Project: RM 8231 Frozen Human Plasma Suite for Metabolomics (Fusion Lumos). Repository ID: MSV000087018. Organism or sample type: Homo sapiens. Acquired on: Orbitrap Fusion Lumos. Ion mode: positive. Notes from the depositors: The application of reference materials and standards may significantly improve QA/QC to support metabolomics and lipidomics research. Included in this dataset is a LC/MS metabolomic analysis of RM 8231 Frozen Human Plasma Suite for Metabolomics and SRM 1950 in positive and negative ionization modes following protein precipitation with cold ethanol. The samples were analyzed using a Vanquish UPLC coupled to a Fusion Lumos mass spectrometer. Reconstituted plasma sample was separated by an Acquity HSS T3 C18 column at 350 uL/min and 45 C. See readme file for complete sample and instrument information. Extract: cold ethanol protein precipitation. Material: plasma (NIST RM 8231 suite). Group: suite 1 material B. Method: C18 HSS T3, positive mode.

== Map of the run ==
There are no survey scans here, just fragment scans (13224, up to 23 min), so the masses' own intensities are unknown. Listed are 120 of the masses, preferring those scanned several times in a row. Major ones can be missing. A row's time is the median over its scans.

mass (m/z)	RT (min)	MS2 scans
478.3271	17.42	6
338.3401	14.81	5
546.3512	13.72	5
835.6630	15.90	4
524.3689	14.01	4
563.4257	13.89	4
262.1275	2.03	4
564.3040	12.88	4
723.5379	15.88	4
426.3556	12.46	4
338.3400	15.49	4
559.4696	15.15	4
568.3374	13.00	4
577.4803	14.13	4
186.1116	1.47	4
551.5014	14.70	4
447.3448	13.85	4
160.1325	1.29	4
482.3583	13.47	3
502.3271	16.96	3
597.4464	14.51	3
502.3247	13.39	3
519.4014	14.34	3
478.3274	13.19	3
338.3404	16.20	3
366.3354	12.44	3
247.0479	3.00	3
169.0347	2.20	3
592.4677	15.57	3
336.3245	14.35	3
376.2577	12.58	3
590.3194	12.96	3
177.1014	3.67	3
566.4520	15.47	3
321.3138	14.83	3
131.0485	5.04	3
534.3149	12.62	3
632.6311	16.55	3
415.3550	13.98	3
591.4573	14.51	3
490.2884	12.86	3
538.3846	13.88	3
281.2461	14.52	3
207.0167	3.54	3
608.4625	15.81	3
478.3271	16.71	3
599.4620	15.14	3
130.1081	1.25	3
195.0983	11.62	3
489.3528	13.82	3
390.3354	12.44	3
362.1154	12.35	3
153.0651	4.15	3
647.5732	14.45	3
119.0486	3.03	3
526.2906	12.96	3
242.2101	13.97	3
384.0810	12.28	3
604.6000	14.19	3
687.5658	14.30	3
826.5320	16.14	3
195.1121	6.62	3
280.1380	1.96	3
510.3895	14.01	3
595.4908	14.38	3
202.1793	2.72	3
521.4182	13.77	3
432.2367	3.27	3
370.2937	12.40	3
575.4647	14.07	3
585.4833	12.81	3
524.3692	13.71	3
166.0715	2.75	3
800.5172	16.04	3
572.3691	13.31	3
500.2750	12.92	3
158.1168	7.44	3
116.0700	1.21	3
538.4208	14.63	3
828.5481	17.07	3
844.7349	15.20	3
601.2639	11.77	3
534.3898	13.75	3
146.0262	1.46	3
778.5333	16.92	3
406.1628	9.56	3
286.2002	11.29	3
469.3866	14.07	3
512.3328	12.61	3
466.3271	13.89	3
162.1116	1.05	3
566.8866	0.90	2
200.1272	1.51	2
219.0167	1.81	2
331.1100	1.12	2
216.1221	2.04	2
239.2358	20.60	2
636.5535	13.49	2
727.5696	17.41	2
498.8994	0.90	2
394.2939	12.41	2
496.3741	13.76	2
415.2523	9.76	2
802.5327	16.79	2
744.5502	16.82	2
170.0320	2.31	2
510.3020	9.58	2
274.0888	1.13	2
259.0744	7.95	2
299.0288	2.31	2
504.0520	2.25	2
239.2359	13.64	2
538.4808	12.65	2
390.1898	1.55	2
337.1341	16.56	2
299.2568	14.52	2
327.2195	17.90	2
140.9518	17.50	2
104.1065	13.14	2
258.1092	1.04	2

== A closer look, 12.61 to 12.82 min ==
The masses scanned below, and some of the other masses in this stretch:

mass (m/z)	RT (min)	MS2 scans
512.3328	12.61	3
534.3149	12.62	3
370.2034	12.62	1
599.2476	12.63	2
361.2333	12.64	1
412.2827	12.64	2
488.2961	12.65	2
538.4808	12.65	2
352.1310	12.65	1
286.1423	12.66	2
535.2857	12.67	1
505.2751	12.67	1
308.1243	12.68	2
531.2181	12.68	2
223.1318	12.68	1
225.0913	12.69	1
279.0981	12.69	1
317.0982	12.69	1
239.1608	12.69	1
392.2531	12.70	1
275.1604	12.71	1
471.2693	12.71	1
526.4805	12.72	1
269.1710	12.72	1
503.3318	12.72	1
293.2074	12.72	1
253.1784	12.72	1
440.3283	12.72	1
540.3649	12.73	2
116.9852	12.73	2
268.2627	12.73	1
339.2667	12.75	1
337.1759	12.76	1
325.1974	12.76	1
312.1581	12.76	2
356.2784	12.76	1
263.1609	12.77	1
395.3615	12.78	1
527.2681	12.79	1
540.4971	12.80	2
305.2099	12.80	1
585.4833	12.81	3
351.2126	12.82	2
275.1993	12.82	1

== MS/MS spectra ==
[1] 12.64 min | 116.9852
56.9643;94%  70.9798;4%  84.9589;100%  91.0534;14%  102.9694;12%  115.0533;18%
Likely inorganic or metal-containing ion. Estimated probability 0.80.

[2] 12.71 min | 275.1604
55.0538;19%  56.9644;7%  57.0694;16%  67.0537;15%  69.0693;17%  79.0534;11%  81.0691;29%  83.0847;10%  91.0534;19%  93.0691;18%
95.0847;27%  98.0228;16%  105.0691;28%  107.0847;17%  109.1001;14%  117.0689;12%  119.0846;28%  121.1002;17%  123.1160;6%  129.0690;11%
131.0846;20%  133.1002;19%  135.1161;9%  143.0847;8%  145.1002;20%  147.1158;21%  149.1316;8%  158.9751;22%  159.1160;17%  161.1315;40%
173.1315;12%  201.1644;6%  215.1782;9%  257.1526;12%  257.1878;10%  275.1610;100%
Likely formula C15H24O3 ([M+Na]+, ion C15H24NaO3+). Estimated probability 0.72.
Peak assignments:
55.0538 = C4H7+
57.0694 = C4H9+
67.0537 = C5H7+
69.0693 = C5H9+
79.0534 = C6H7+
81.0691 = C6H9+
83.0847 = C6H11+
91.0534 = C7H7+
93.0691 = C7H9+
95.0847 = C7H11+
105.0691 = C8H9+
107.0847 = C8H11+
109.1001 = C8H13+
117.0689 = C9H9+
119.0846 = C9H11+
121.1002 = C9H13+
123.1160 = C9H15+
129.0690 = C10H9+
131.0846 = C10H11+
133.1002 = C10H13+
135.1161 = C10H15+
143.0847 = C11H11+
145.1002 = C11H13+
147.1158 = C11H15+
149.1316 = C11H17+
159.1160 = C12H15+
161.1315 = C12H17+
173.1315 = C13H17+
275.1610 = precursor

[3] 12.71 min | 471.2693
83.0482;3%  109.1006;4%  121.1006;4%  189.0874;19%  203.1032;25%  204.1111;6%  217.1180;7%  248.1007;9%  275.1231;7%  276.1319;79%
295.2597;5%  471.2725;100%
Fragments with one fitting formula: 121.1006 C9H13+, 109.1006 C8H13+. No formula scored well. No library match.

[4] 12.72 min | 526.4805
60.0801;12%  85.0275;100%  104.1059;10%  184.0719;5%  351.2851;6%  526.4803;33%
Level 3: CAR 25:0 | C32H63NO4 | [M+H]+. Branching and the place of the chain on the backbone are not determined.
Peak assignments:
60.0801 = C3H10N+
85.0275 = C4H5O2+
104.1059 = C5H14NO+
526.4803 = precursor

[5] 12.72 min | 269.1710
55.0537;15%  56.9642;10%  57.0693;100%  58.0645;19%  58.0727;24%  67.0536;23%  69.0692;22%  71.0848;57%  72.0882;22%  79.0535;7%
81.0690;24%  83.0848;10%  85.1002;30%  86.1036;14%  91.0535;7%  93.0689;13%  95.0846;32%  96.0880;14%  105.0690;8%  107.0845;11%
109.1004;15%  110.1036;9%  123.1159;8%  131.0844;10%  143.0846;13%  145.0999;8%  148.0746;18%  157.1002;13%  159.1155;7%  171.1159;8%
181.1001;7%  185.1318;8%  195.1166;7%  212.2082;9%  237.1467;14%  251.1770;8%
Fragments with one fitting formula: 85.1002 C6H13+, 83.0848 C6H11+, 71.0848 C5H11+, 69.0692 C5H9+, 67.0536 C5H7+, 58.0645 C3H8N+, 57.0693 C4H9+, 55.0537 C4H7+. No formula scored well. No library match.

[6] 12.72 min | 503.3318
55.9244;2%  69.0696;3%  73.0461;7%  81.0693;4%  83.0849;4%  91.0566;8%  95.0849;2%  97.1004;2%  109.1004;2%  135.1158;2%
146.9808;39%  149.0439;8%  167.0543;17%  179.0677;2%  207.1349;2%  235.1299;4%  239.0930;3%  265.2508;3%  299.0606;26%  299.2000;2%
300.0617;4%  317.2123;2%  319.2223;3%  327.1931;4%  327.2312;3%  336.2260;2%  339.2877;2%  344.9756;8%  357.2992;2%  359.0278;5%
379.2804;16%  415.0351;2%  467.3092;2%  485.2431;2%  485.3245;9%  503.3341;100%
Fragments with one fitting formula: 109.1004 C8H13+, 97.1004 C7H13+, 95.0849 C7H11+, 83.0849 C6H11+, 81.0693 C6H9+, 69.0696 C5H9+. No formula scored well. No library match.

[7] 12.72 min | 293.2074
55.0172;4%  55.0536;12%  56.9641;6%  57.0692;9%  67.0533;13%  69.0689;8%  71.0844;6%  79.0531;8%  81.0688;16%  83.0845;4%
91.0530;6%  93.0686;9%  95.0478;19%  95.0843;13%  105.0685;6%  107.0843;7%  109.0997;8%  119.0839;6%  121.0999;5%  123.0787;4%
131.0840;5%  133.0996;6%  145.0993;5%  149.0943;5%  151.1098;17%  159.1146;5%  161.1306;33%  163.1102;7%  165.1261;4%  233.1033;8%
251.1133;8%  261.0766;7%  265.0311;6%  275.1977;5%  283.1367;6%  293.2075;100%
Best ion formula, uncertain: C18H29O3+. Estimated probability 0.79.
Peak assignments:
55.0172 = C3H3O+
55.0536 = C4H7+
57.0692 = C4H9+
67.0533 = C5H7+
69.0689 = C5H9+
71.0844 = C5H11+
79.0531 = C6H7+
81.0688 = C6H9+
83.0845 = C6H11+
91.0530 = C7H7+
93.0686 = C7H9+
95.0478 = C6H7O+
95.0843 = C7H11+
105.0685 = C8H9+
107.0843 = C8H11+
109.0997 = C8H13+
119.0839 = C9H11+
121.0999 = C9H13+
123.0787 = C8H11O+
131.0840 = C10H11+
133.0996 = C10H13+
145.0993 = C11H13+
149.0943 = C10H13O+
151.1098 = C10H15O+
159.1146 = C12H15+
161.1306 = C12H17+
163.1102 = C11H15O+
165.1261 = C11H17O+
275.1977 = C18H27O2+
293.2075 = precursor

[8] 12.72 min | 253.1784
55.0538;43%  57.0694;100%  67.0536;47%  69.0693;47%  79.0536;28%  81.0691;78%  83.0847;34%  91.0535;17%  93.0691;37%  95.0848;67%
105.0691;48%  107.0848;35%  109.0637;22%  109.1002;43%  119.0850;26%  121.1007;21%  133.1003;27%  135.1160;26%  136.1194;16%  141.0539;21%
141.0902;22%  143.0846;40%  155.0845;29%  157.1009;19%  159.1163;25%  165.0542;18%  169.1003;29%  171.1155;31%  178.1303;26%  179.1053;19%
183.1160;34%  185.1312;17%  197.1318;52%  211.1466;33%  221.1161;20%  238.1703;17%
Appears at about the same time as scan 2, and the two masses fit one molecule, C15H24O3, as [M+Na]+ there and [M+H]+ here. The ion is then C15H25O3+.
Peak assignments:
55.0538 = C4H7+
57.0694 = C4H9+
67.0536 = C5H7+
69.0693 = C5H9+
79.0536 = C6H7+
81.0691 = C6H9+
83.0847 = C6H11+
91.0535 = C7H7+
93.0691 = C7H9+
95.0848 = C7H11+
105.0691 = C8H9+
107.0848 = C8H11+
109.0637 = C7H9O+
109.1002 = C8H13+
119.0850 = C9H11+
121.1007 = C9H13+
133.1003 = C10H13+
135.1160 = C10H15+
141.0539 = C7H9O3+
141.0902 = C8H13O2+
155.0845 = C12H11+
157.1009 = C12H13+
159.1163 = C12H15+
169.1003 = C13H13+
171.1155 = C13H15+
179.1053 = C11H15O2+
183.1160 = C14H15+
185.1312 = C14H17+

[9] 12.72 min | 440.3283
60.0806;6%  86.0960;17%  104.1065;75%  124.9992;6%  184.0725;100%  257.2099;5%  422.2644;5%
Fragments with one fitting formula: 104.1065 C5H14NO+, 86.0960 C5H12N+, 60.0806 C3H10N+. Commonly read as 104.1065 (choline), though other structures fit. No formula scored well. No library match.

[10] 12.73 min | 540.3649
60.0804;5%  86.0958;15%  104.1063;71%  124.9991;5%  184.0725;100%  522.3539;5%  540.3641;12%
Likely formula C26H54NO8P ([M+H]+, ion C26H55NO8P+). Estimated probability 0.94. Likely class: Glycerophospholipids.
Peak assignments:
60.0804 = C3H10N+
86.0958 = C5H12N+
104.1063 = C5H14NO+
124.9991 = C2H6O4P+
184.0725 = C5H15NO4P+
540.3641 = precursor

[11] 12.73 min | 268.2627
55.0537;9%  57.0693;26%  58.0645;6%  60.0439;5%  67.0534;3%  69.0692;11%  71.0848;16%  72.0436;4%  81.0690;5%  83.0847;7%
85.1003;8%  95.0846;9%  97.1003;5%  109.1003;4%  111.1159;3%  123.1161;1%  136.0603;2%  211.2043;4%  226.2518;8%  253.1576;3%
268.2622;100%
Ion formula C17H34NO+; adduct and structure open. Estimated probability 1.00.
Peak assignments:
55.0537 = C4H7+
57.0693 = C4H9+
58.0645 = C3H8N+
60.0439 = C2H6NO+
67.0534 = C5H7+
69.0692 = C5H9+
71.0848 = C5H11+
72.0436 = C3H6NO+
81.0690 = C6H9+
83.0847 = C6H11+
85.1003 = C6H13+
95.0846 = C7H11+
97.1003 = C7H13+
109.1003 = C8H13+
111.1159 = C8H15+
123.1161 = C9H15+
211.2043 = C14H27O+
226.2518 = C15H32N+
268.2622 = precursor

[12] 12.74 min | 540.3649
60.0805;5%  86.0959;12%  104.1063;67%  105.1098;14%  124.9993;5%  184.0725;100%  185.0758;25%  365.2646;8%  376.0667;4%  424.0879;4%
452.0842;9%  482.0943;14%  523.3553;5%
Tentatively the lipid LPC 18:0;O (C26H54NO8P, [M+H]+). Estimated probability 0.80.
Peak assignments:
60.0805 = C3H10N+
86.0959 = C5H12N+
104.1063 = C5H14NO+
124.9993 = C2H6O4P+
184.0725 = C5H15NO4P+

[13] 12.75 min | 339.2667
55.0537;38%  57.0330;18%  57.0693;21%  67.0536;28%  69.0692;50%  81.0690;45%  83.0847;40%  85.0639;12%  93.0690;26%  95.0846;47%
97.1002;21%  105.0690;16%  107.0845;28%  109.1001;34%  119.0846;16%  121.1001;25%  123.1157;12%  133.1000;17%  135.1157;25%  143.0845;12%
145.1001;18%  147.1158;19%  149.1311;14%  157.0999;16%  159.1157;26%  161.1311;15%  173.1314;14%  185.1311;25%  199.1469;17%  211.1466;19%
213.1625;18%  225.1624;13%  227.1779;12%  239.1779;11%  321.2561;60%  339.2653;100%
Ion formula C24H35O+; adduct and structure open. Estimated probability 0.98.
Peak assignments:
55.0537 = C4H7+
57.0330 = C3H5O+
57.0693 = C4H9+
67.0536 = C5H7+
69.0692 = C5H9+
81.0690 = C6H9+
83.0847 = C6H11+
85.0639 = C5H9O+
93.0690 = C7H9+
95.0846 = C7H11+
97.1002 = C7H13+
105.0690 = C8H9+
107.0845 = C8H11+
109.1001 = C8H13+
119.0846 = C9H11+
121.1001 = C9H13+
123.1157 = C9H15+
133.1000 = C10H13+
135.1157 = C10H15+
143.0845 = C11H11+
145.1001 = C11H13+
147.1158 = C11H15+
149.1311 = C11H17+
157.0999 = C12H13+
159.1157 = C12H15+
161.1311 = C12H17+
173.1314 = C13H17+
185.1311 = C14H17+
199.1469 = C15H19+
211.1466 = C16H19+
213.1625 = C16H21+
225.1624 = C17H21+
227.1779 = C17H23+
239.1779 = C18H23+
321.2561 = C24H33+
339.2653 = precursor

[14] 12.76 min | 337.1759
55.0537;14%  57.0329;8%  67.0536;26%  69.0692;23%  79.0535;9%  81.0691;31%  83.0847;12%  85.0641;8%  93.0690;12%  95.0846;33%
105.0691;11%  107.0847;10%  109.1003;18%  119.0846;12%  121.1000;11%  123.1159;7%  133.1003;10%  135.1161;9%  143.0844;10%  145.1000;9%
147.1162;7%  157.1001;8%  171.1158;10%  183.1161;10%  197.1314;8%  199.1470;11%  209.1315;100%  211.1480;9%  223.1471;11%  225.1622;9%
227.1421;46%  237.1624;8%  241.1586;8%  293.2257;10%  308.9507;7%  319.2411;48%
Best ion formula, uncertain: C20H26NaO3+. The call may need more than this one scan. Estimated probability 0.60.
Peak assignments:
55.0537 = C4H7+
57.0329 = C3H5O+
67.0536 = C5H7+
69.0692 = C5H9+
79.0535 = C6H7+
81.0691 = C6H9+
83.0847 = C6H11+
85.0641 = C5H9O+
93.0690 = C7H9+
95.0846 = C7H11+
105.0691 = C8H9+
107.0847 = C8H11+
109.1003 = C8H13+
119.0846 = C9H11+
121.1000 = C9H13+
123.1159 = C9H15+
133.1003 = C10H13+
135.1161 = C10H15+
143.0844 = C11H11+
145.1000 = C11H13+
147.1162 = C11H15+
157.1001 = C12H13+
171.1158 = C13H15+
183.1161 = C14H15+
197.1314 = C15H17+
199.1470 = C15H19+
209.1315 = C16H17+
223.1471 = C17H19+
225.1622 = C17H21+
227.1421 = C16H19O+
237.1624 = C18H21+

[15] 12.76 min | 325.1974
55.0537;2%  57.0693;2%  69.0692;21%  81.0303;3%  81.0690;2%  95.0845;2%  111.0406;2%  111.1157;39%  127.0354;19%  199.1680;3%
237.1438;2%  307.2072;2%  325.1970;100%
Likely formula C16H30O5 ([M+Na]+, ion C16H30NaO5+). Estimated probability 0.97.
Peak assignments:
55.0537 = C4H7+
57.0693 = C4H9+
69.0692 = C5H9+
81.0303 = C3H6NaO+
81.0690 = C6H9+
95.0845 = C7H11+
111.0406 = C4H8NaO2+
111.1157 = C8H15+
127.0354 = C4H8NaO3+
199.1680 = C12H23O2+
237.1438 = C12H22NaO3+
325.1970 = precursor

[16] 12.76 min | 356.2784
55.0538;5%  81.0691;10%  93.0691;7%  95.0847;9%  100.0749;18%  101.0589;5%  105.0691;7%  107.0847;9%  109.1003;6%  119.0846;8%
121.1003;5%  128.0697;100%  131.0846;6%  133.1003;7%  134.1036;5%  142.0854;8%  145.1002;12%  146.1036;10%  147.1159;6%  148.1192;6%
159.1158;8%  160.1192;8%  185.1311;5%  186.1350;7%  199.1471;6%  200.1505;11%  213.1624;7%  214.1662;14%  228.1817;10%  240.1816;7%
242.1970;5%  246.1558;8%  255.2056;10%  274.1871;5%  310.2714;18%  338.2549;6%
Best ion formula, uncertain: C20H38NO4+. Estimated probability 0.90.
Peak assignments:
55.0538 = C4H7+
81.0691 = C6H9+
93.0691 = C7H9+
95.0847 = C7H11+
100.0749 = C5H10NO+
101.0589 = C5H9O2+
105.0691 = C8H9+
107.0847 = C8H11+
109.1003 = C8H13+
119.0846 = C9H11+
121.1003 = C9H13+
128.0697 = C6H10NO2+
131.0846 = C10H11+
133.1003 = C10H13+
142.0854 = C7H12NO2+
145.1002 = C11H13+
147.1159 = C11H15+
159.1158 = C12H15+
185.1311 = C14H17+
310.2714 = C19H36NO2+

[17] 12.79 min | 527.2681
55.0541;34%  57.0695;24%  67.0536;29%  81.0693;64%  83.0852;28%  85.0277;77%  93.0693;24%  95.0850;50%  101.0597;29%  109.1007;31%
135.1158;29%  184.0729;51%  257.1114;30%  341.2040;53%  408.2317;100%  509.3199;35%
Fragments with one fitting formula: 135.1158 C10H15+, 109.1007 C8H13+, 95.0850 C7H11+, 93.0693 C7H9+, 85.0277 C4H5O2+, 83.0852 C6H11+, 81.0693 C6H9+, 67.0536 C5H7+, 57.0695 C4H9+, 55.0541 C4H7+. No formula scored well. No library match.

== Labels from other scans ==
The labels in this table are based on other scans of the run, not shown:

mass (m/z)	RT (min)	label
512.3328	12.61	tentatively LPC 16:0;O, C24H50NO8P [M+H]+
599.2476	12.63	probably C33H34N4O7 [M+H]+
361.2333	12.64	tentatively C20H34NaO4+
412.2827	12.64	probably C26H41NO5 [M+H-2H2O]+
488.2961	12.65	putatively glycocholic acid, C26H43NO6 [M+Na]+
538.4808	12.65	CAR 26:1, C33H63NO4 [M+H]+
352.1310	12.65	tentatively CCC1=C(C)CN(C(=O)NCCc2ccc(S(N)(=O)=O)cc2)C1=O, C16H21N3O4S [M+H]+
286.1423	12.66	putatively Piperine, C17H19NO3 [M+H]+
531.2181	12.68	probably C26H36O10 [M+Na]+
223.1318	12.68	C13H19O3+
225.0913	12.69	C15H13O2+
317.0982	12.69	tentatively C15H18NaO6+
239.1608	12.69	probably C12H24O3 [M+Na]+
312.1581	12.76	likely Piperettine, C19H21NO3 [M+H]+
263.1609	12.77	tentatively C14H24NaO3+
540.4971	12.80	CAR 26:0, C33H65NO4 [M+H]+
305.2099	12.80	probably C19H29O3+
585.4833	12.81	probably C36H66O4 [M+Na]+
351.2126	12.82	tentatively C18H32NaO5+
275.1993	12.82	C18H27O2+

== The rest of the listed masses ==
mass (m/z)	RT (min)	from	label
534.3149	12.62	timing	probably [M+Na]+ of the molecule that gives 512.3328 (tentatively LPC 16:0;O)
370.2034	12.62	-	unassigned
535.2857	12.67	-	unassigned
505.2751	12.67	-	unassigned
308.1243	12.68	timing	probably [M+Na]+ of the molecule that gives 286.1423 (putatively Piperine)
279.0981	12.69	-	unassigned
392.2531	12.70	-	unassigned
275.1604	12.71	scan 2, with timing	probably [M+Na]+ of the molecule that gives 253.1784 (C15H24O3)
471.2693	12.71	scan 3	unassigned
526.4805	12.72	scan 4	CAR 25:0, C32H63NO4 [M+H]+
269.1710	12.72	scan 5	unassigned
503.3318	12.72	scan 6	unassigned
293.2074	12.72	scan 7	tentatively C18H29O3+
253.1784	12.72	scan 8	probably C15H24O3 [M+H]+
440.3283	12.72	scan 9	unassigned
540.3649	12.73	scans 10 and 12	tentatively LPC 18:0;O, C26H54NO8P [M+H]+
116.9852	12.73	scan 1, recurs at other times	probably an inorganic or metal-containing ion (perhaps background, or a peak's tail)
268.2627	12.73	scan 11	C17H34NO+
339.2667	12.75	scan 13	C24H35O+
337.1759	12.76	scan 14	tentatively C20H26NaO3+
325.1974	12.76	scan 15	probably C16H30O5 [M+Na]+
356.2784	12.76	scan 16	tentatively C20H38NO4+
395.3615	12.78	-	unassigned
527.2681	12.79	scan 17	unassigned

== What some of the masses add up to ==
- At 12.61 min, 2 masses probably come from one molecule, tentatively LPC 16:0;O (C24H50NO8P): 512.3328 [M+H]+ and 534.3149 [M+Na]+.
- At 12.66 min, 2 masses probably come from one molecule, putatively Piperine (C17H19NO3): 286.1423 [M+H]+ and 308.1243 [M+Na]+.
- At 12.72 min, 2 masses probably come from one molecule, C15H24O3: 253.1784 [M+H]+ and 275.1604 [M+Na]+.